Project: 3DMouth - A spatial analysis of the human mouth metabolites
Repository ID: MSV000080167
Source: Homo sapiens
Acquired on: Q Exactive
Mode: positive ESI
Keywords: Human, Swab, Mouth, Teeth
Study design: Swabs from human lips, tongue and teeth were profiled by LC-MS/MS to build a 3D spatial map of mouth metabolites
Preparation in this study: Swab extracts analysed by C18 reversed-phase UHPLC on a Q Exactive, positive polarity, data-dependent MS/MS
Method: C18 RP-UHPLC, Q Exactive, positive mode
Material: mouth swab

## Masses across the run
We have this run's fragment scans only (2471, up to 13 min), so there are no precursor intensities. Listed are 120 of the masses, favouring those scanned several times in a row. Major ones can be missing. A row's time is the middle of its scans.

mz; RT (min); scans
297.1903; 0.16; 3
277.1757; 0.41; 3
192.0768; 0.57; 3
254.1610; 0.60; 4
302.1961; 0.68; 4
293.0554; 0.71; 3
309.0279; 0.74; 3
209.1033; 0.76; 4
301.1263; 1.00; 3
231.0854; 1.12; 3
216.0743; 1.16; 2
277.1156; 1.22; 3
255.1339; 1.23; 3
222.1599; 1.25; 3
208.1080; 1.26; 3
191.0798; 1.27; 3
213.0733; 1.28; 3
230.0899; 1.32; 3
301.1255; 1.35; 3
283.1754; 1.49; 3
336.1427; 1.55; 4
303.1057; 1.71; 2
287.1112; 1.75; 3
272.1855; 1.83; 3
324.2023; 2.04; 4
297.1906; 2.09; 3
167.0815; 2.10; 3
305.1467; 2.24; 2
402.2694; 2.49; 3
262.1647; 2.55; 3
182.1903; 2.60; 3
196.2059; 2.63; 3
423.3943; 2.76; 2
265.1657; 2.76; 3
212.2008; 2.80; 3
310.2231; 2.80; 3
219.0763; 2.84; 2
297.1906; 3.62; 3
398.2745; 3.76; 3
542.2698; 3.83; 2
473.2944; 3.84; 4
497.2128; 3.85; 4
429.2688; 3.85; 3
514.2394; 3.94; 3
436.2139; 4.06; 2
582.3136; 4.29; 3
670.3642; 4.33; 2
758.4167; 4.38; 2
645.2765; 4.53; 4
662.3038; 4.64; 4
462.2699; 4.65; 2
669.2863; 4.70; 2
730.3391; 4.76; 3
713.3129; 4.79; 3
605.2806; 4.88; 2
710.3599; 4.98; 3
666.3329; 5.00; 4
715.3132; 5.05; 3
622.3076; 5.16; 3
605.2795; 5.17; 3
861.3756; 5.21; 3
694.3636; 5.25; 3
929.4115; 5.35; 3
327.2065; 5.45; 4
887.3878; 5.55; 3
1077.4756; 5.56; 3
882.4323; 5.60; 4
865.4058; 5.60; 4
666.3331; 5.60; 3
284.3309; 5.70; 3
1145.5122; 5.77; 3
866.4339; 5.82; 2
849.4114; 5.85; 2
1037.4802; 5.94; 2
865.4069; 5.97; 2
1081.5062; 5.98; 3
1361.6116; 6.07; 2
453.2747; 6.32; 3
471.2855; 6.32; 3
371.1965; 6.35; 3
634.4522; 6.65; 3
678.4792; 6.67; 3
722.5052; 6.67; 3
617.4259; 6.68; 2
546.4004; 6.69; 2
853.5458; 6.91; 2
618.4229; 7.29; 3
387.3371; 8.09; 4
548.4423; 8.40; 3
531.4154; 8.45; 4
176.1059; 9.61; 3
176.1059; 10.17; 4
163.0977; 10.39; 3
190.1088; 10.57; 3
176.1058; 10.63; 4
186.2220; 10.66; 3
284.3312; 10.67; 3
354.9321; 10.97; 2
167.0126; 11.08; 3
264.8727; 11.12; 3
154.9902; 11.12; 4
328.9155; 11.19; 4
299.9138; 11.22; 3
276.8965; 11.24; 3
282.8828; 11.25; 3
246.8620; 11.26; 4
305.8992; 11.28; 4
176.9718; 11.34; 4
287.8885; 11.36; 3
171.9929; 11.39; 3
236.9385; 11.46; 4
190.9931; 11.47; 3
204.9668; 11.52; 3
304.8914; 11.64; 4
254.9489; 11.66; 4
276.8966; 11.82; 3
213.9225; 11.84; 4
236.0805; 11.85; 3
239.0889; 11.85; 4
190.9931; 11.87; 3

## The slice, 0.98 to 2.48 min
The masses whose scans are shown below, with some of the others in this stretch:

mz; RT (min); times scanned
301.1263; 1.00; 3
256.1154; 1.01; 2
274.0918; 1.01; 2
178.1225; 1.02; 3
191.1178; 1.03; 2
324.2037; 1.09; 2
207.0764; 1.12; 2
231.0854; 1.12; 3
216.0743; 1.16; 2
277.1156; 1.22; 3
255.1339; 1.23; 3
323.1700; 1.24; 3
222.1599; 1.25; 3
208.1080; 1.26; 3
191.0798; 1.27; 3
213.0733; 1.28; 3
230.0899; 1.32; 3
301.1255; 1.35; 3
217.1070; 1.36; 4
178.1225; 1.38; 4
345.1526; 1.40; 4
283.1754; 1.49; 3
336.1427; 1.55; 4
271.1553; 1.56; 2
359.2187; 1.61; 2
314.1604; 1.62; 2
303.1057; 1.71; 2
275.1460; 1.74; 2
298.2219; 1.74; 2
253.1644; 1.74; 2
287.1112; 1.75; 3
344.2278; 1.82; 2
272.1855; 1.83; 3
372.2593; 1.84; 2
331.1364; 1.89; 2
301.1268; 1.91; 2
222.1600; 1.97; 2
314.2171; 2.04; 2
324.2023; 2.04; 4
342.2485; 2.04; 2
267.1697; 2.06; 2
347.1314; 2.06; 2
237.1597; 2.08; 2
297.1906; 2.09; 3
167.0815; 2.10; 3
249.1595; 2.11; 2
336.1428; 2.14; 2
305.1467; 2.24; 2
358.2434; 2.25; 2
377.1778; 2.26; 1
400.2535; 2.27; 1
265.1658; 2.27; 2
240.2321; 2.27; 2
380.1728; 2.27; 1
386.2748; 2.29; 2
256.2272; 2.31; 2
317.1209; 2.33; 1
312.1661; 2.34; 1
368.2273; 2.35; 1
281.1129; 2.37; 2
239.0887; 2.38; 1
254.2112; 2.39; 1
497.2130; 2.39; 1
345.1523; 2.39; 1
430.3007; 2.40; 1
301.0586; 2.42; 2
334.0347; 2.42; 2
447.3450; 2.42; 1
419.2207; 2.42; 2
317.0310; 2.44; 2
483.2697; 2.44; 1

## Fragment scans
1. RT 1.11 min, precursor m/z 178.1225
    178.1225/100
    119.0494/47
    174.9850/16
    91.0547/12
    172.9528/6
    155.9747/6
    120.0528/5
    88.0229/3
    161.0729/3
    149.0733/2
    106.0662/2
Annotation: Composition C11H16NO+; not identified further.
Fragment ions:
- m/z 91.0547 C7H7+ loss of C4H9NO
- m/z 119.0494 C8H7O+ loss of C3H9N
- m/z 178.1225 precursor

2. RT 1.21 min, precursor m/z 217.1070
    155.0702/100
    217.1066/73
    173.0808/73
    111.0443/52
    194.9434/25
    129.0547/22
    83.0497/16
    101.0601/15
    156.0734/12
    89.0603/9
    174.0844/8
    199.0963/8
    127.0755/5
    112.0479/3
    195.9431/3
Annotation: Composition C10H17O5+; not identified further.
Fragment ions:
- m/z 83.0497 C5H7O+
- m/z 89.0603 C4H9O2+
- m/z 101.0601 C5H9O2+
- m/z 111.0443 C6H7O2+
- m/z 127.0755 C7H11O2+ loss of C3H6O3
- m/z 129.0547 C6H9O3+ loss of C4H8O2
- m/z 199.0963 C10H15O4+ loss of H2O
- m/z 217.1066 precursor

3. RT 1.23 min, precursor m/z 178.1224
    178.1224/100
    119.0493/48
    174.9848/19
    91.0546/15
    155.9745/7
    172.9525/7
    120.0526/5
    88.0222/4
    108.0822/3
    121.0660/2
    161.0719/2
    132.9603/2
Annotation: Composition C11H16NO+; not identified further.
Fragment ions:
- m/z 91.0546 C7H7+ loss of C4H9NO
- m/z 108.0822 C7H10N+ loss of C4H6O
- m/z 119.0493 C8H7O+ loss of C3H9N
- m/z 121.0660 C8H9O+ loss of C3H7N
- m/z 178.1224 precursor

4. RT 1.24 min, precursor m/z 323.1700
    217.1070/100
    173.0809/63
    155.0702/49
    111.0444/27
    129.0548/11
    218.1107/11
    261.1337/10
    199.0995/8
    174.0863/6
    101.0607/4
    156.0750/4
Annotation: Composition C14H27O8+; not identified further.
Fragment ions:
- m/z 101.0607 C5H9O2+
- m/z 111.0444 C6H7O2+
- m/z 129.0548 C6H9O3+
- m/z 217.1070 C10H17O5+
- m/z 261.1337 C12H21O6+ loss of C2H6O2

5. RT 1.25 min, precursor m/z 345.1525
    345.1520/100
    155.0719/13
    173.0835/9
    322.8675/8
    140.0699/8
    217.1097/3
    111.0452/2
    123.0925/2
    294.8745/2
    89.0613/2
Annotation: Composition C14H26NaO8+; not identified further. Likely class: Fatty Acyls. This ion alone may not settle the call.
Fragment ions:
- m/z 89.0613 C4H9O2+
- m/z 111.0452 C6H7O2+
- m/z 217.1097 C10H17O5+
- m/z 345.1520 precursor

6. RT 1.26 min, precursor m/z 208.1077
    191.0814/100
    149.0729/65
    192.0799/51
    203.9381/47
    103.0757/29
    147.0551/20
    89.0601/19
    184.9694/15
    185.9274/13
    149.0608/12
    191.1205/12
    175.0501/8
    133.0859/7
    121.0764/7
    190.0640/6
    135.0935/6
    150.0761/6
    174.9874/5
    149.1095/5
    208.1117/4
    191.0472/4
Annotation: Composition C10H14N3O2+; not identified further.
Fragment ions:
- m/z 103.0757 C5H11O2+
- m/z 121.0764 C7H9N2+ loss of C3H5NO2
- m/z 135.0935 C8H11N2+ loss of C2H3NO2
- m/z 147.0551 C8H7N2O+ loss of C2H7NO
- m/z 149.0608 C9H9O2+ loss of CH5N3
- m/z 149.0729 C8H9N2O+ loss of C2H5NO
- m/z 149.1095 C9H13N2+ loss of CHNO2
- m/z 191.0814 C10H11N2O2+ loss of NH3

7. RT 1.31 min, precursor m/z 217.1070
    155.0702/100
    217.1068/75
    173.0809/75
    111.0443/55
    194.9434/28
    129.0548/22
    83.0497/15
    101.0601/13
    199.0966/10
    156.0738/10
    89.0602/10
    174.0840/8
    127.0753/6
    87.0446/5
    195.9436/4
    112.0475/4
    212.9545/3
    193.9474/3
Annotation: Composition C10H17O5+; not identified further.
Fragment ions:
- m/z 83.0497 C5H7O+
- m/z 87.0446 C4H7O2+
- m/z 89.0602 C4H9O2+
- m/z 101.0601 C5H9O2+
- m/z 111.0443 C6H7O2+
- m/z 127.0753 C7H11O2+ loss of C3H6O3
- m/z 129.0548 C6H9O3+ loss of C4H8O2
- m/z 199.0966 C10H15O4+ loss of H2O
- m/z 217.1068 precursor

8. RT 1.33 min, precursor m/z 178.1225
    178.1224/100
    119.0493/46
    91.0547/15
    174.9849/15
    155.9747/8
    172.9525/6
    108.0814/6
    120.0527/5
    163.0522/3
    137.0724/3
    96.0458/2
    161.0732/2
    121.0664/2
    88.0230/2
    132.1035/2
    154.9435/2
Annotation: Composition C11H16NO+; not identified further.
Fragment ions:
- m/z 91.0547 C7H7+ loss of C4H9NO
- m/z 96.0458 C5H6NO+ loss of C6H10
- m/z 108.0814 C7H10N+ loss of C4H6O
- m/z 119.0493 C8H7O+ loss of C3H9N
- m/z 121.0664 C8H9O+ loss of C3H7N
- m/z 178.1224 precursor

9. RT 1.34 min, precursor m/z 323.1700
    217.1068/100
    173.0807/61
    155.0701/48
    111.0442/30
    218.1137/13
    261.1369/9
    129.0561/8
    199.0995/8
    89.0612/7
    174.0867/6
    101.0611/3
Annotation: Composition C14H27O8+; not identified further. Likely class: Fatty Acyls.
Fragment ions:
- m/z 89.0612 C4H9O2+
- m/z 111.0442 C6H7O2+
- m/z 129.0561 C6H9O3+
- m/z 217.1068 C10H17O5+
- m/z 261.1369 C12H21O6+ loss of C2H6O2

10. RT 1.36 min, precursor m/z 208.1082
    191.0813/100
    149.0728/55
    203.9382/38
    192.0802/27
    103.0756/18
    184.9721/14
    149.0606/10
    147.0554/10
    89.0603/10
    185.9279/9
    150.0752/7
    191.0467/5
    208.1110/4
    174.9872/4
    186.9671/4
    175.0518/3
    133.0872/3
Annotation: Composition C10H14N3O2+; not identified further.
Fragment ions:
- m/z 103.0756 C5H11O2+
- m/z 147.0554 C8H7N2O+ loss of C2H7NO
- m/z 149.0606 C9H9O2+ loss of CH5N3
- m/z 149.0728 C8H9N2O+ loss of C2H5NO
- m/z 191.0813 C10H11N2O2+ loss of NH3
- m/z 208.1110 precursor

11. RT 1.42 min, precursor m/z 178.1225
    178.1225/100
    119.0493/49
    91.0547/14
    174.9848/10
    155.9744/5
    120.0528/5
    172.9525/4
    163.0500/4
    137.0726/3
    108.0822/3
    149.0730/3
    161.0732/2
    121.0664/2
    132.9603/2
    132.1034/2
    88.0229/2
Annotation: Composition C11H16NO+; not identified further.
Fragment ions:
- m/z 91.0547 C7H7+ loss of C4H9NO
- m/z 108.0822 C7H10N+ loss of C4H6O
- m/z 119.0493 C8H7O+ loss of C3H9N
- m/z 121.0664 C8H9O+ loss of C3H7N
- m/z 178.1225 precursor

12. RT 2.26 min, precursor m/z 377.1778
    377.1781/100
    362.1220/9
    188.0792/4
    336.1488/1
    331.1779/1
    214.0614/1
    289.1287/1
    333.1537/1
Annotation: Composition C15H30NaO9+; not identified further. This ion alone may not settle the call.

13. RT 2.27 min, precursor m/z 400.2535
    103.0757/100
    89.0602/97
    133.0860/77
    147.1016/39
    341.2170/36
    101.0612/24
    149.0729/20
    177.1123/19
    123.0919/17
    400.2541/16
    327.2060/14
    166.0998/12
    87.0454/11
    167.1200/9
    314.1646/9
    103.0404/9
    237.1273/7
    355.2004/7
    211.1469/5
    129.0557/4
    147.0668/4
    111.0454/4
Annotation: Ion C17H38NO9+, likely [M+NH4]+ of C17H34O9; structure open. This scan alone may not settle the call.
Fragment ions:
- m/z 87.0454 C4H7O2+
- m/z 89.0602 C4H9O2+
- m/z 101.0612 C5H9O2+
- m/z 103.0404 C4H7O3+
- m/z 103.0757 C5H11O2+
- m/z 129.0557 C6H9O3+
- m/z 147.0668 C6H11O4+
- m/z 147.1016 C7H15O3+
- m/z 177.1123 C8H17O4+
- m/z 341.2170 C15H33O8+ loss of C2H5NO
- m/z 355.2004 C15H31O9+ loss of C2H7N
- m/z 400.2541 precursor

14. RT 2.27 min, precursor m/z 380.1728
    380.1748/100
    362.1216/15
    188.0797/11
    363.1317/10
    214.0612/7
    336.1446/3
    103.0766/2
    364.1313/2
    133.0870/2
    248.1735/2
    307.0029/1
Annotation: Ion formula probably C18H23N5NaO3+. This ion alone may not settle the call.

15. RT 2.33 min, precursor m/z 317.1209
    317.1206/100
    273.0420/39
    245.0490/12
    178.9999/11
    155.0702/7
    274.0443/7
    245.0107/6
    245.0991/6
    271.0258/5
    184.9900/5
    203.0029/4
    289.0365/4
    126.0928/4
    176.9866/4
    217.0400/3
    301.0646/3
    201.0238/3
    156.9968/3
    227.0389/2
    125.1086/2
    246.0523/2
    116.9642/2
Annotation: Ion formula probably C12H22NaO8+. This scan alone may not settle the call.

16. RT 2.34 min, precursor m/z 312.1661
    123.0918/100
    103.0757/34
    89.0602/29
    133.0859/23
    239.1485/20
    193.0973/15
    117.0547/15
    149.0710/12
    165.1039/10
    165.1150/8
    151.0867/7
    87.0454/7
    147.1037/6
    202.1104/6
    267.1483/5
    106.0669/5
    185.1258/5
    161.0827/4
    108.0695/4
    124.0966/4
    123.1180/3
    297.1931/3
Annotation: Ion formula probably C12H26NO8+. This ion alone may not settle the call.
Fragment ions:
- m/z 87.0454 C4H7O2+
- m/z 89.0602 C4H9O2+
- m/z 103.0757 C5H11O2+
- m/z 117.0547 C5H9O3+
- m/z 147.1037 C7H15O3+
- m/z 161.0827 C7H13O4+
- m/z 202.1104 C9H16NO4+
- m/z 239.1485 C10H23O6+ loss of C2H3NO2

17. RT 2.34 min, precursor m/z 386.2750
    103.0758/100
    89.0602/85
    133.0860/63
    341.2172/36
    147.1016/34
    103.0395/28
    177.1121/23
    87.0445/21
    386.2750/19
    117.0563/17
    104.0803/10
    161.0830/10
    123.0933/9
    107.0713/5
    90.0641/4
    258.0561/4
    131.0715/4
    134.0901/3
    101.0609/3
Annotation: Ion formula probably C17H40NO8+.
Fragment ions:
- m/z 87.0445 C4H7O2+
- m/z 89.0602 C4H9O2+
- m/z 103.0395 C4H7O3+
- m/z 103.0758 C5H11O2+
- m/z 107.0713 C4H11O3+
- m/z 117.0563 C5H9O3+
- m/z 147.1016 C7H15O3+
- m/z 161.0830 C7H13O4+
- m/z 177.1121 C8H17O4+
- m/z 341.2172 C15H33O8+ loss of C2H7N
- m/z 386.2750 precursor

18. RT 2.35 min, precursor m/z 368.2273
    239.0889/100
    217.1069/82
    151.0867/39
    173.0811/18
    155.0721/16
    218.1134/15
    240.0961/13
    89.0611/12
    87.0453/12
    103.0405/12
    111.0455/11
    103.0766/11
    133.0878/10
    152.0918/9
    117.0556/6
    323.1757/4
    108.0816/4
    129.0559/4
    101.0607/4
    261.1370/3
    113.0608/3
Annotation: Low-mass fragments fit 89.0611 C4H9O2+, 87.0453 C4H7O2+. No confident formula. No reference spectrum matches.

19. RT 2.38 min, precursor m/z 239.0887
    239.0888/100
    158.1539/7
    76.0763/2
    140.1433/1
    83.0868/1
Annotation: Composition C10H16NaO5+; not identified further. This ion alone may not settle the call.

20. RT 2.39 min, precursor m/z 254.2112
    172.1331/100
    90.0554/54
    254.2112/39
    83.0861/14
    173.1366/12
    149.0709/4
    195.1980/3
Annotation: Ion formula probably C15H28NO2+.
Fragment ions:
- m/z 83.0861 C6H11+
- m/z 90.0554 C3H8NO2+
- m/z 172.1331 C9H18NO2+ loss of C6H10
- m/z 254.2112 precursor

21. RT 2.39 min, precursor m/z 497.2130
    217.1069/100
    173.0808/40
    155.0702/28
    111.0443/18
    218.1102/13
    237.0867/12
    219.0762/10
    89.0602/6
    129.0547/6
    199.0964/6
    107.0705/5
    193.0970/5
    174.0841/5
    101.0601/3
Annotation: Probably not a sample metabolite as such: magnesium adduct ion, MgC17H37N4O9S+. This scan alone may not settle the call.

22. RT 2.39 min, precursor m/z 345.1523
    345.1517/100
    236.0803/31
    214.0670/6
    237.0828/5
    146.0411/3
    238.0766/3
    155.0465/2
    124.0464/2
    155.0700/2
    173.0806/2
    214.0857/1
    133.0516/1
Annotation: Composition C14H26NaO8+; not identified further. This ion alone may not settle the call.

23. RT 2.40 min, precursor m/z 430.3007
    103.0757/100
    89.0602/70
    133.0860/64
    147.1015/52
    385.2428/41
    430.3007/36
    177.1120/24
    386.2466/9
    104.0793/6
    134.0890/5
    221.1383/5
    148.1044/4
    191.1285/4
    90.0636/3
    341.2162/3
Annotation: Neutral losses: C2H7N to 385.2428. Low-mass fragments fit 89.0602 C4H9O2+. Possible markers: 89.0602 (polyethylene glycol unit). No confident formula. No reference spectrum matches.

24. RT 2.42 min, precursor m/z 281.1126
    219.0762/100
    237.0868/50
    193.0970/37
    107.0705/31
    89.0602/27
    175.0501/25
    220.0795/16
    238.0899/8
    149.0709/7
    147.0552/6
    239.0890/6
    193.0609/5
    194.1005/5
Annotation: Low-mass fragments fit 107.0705 C4H11O3+, 89.0602 C4H9O2+. Possible markers: 89.0602 (polyethylene glycol unit). Ranked ion formulas (unconfirmed): C13H17N2O5+ 0.13. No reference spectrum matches.

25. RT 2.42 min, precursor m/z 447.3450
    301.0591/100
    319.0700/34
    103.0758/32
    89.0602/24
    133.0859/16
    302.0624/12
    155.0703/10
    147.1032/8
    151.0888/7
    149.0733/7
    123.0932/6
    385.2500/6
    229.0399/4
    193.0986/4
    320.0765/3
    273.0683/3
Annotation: Low-mass fragments fit 123.0932 C7H11N2+, 89.0602 C4H9O2+. Possible markers: 89.0602 (polyethylene glycol unit). No confident formula. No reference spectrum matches.

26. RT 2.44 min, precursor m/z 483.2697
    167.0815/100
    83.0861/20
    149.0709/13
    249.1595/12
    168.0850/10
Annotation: Low-mass fragments fit 83.0861 C6H11+. Ranked ion formulas (unconfirmed): C28H39N2O3S+ 0.11. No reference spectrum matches.

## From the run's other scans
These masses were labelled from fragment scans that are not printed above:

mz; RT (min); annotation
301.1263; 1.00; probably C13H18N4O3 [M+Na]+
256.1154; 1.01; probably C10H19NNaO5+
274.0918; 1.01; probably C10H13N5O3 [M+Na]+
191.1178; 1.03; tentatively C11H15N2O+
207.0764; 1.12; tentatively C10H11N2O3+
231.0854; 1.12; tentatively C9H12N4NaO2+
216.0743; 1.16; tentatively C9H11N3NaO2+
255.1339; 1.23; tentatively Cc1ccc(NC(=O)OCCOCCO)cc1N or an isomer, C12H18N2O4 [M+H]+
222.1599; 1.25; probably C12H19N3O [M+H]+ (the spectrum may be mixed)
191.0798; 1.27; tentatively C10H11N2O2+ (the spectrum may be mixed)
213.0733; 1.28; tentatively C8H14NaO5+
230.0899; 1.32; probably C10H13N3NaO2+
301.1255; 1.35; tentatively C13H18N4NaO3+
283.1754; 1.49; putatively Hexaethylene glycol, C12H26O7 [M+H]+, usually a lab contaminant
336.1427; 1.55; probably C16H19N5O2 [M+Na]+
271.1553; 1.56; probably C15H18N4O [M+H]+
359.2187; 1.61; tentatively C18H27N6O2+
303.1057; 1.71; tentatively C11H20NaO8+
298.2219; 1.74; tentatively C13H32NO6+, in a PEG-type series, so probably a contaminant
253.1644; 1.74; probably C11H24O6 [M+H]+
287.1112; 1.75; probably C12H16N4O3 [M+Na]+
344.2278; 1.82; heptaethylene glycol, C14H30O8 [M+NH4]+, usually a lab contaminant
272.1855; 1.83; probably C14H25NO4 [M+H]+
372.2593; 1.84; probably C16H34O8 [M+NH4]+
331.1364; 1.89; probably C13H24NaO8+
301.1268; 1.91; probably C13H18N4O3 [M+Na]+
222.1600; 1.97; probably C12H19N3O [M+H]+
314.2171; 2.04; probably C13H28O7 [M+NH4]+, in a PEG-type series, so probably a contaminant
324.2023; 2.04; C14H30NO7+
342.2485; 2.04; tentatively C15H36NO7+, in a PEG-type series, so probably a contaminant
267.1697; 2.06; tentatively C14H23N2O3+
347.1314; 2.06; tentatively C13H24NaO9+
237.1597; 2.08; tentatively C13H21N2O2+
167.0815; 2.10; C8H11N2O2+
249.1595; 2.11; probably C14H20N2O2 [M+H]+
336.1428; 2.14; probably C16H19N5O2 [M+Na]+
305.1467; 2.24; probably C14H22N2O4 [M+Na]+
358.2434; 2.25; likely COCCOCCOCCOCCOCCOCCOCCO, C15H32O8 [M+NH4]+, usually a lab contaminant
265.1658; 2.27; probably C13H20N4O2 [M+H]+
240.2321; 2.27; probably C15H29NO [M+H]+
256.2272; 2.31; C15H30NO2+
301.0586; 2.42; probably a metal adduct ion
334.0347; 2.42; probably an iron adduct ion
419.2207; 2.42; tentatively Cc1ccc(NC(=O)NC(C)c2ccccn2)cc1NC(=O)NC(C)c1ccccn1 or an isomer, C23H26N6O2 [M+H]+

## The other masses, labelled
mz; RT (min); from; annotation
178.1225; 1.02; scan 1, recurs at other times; C11H16NO+ (perhaps background, or a peak's tail)
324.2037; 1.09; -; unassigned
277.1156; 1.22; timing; probably [M+Na]+ of the molecule that gives 255.1339 (tentatively Cc1ccc(NC(=O)OCCOCCO)cc1N or an isomer)
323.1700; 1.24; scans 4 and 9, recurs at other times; C14H27O8+ (perhaps background, or a peak's tail)
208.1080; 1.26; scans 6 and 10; C10H14N3O2+
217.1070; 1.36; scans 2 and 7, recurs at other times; C10H17O5+ (perhaps background, or a peak's tail)
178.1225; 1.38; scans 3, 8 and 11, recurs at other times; C11H16NO+ (perhaps background, or a peak's tail)
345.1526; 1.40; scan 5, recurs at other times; probably C14H26NaO8+ (perhaps background, or a peak's tail)
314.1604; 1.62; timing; probably [M+H]+ of the molecule that gives 336.1427 (C16H19N5O2)
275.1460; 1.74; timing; probably [M+Na]+ of the molecule that gives 253.1644 (C11H24O6)
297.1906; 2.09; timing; probably [M+H]+ of the molecule that gives 314.2171 (C13H28O7), in a PEG-type series, so probably a contaminant
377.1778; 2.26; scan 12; probably C15H30NaO9+
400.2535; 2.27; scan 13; probably C17H34O9 [M+NH4]+
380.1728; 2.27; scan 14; tentatively C18H23N5NaO3+
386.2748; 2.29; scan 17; tentatively C17H40NO8+, in a PEG-type series, so probably a contaminant
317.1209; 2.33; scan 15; tentatively C12H22NaO8+
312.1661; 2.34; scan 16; tentatively C12H26NO8+
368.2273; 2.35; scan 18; unassigned
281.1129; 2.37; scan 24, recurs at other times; unassigned (perhaps background, or a peak's tail)
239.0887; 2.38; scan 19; probably C10H16NaO5+
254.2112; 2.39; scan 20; tentatively C15H28NO2+
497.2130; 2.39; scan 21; probably a magnesium adduct ion
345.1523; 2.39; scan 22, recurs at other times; probably C14H26NaO8+ (perhaps background, or a peak's tail)
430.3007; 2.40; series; probably a PEG-type polymer or detergent, one of a series with steps of C2H4O
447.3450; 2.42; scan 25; unassigned
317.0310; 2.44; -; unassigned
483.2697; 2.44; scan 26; unassigned

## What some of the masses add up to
- At 1.23 min, 2 masses probably come from one molecule, tentatively Cc1ccc(NC(=O)OCCOCCO)cc1N or an isomer (C12H18N2O4): 255.1339 [M+H]+ and 277.1156 [M+Na]+.
- At 1.55 min, 2 masses probably come from one molecule, C16H19N5O2: 336.1427 [M+Na]+ and 314.1604 [M+H]+.
- At 1.74 min, 2 masses probably come from one molecule, C11H24O6: 253.1644 [M+H]+ and 275.1460 [M+Na]+.
- At 2.04 min, 2 masses probably come from one molecule, C13H28O7, in a PEG-type series, so probably a contaminant: 314.2171 [M+NH4]+ and 297.1906 [M+H]+.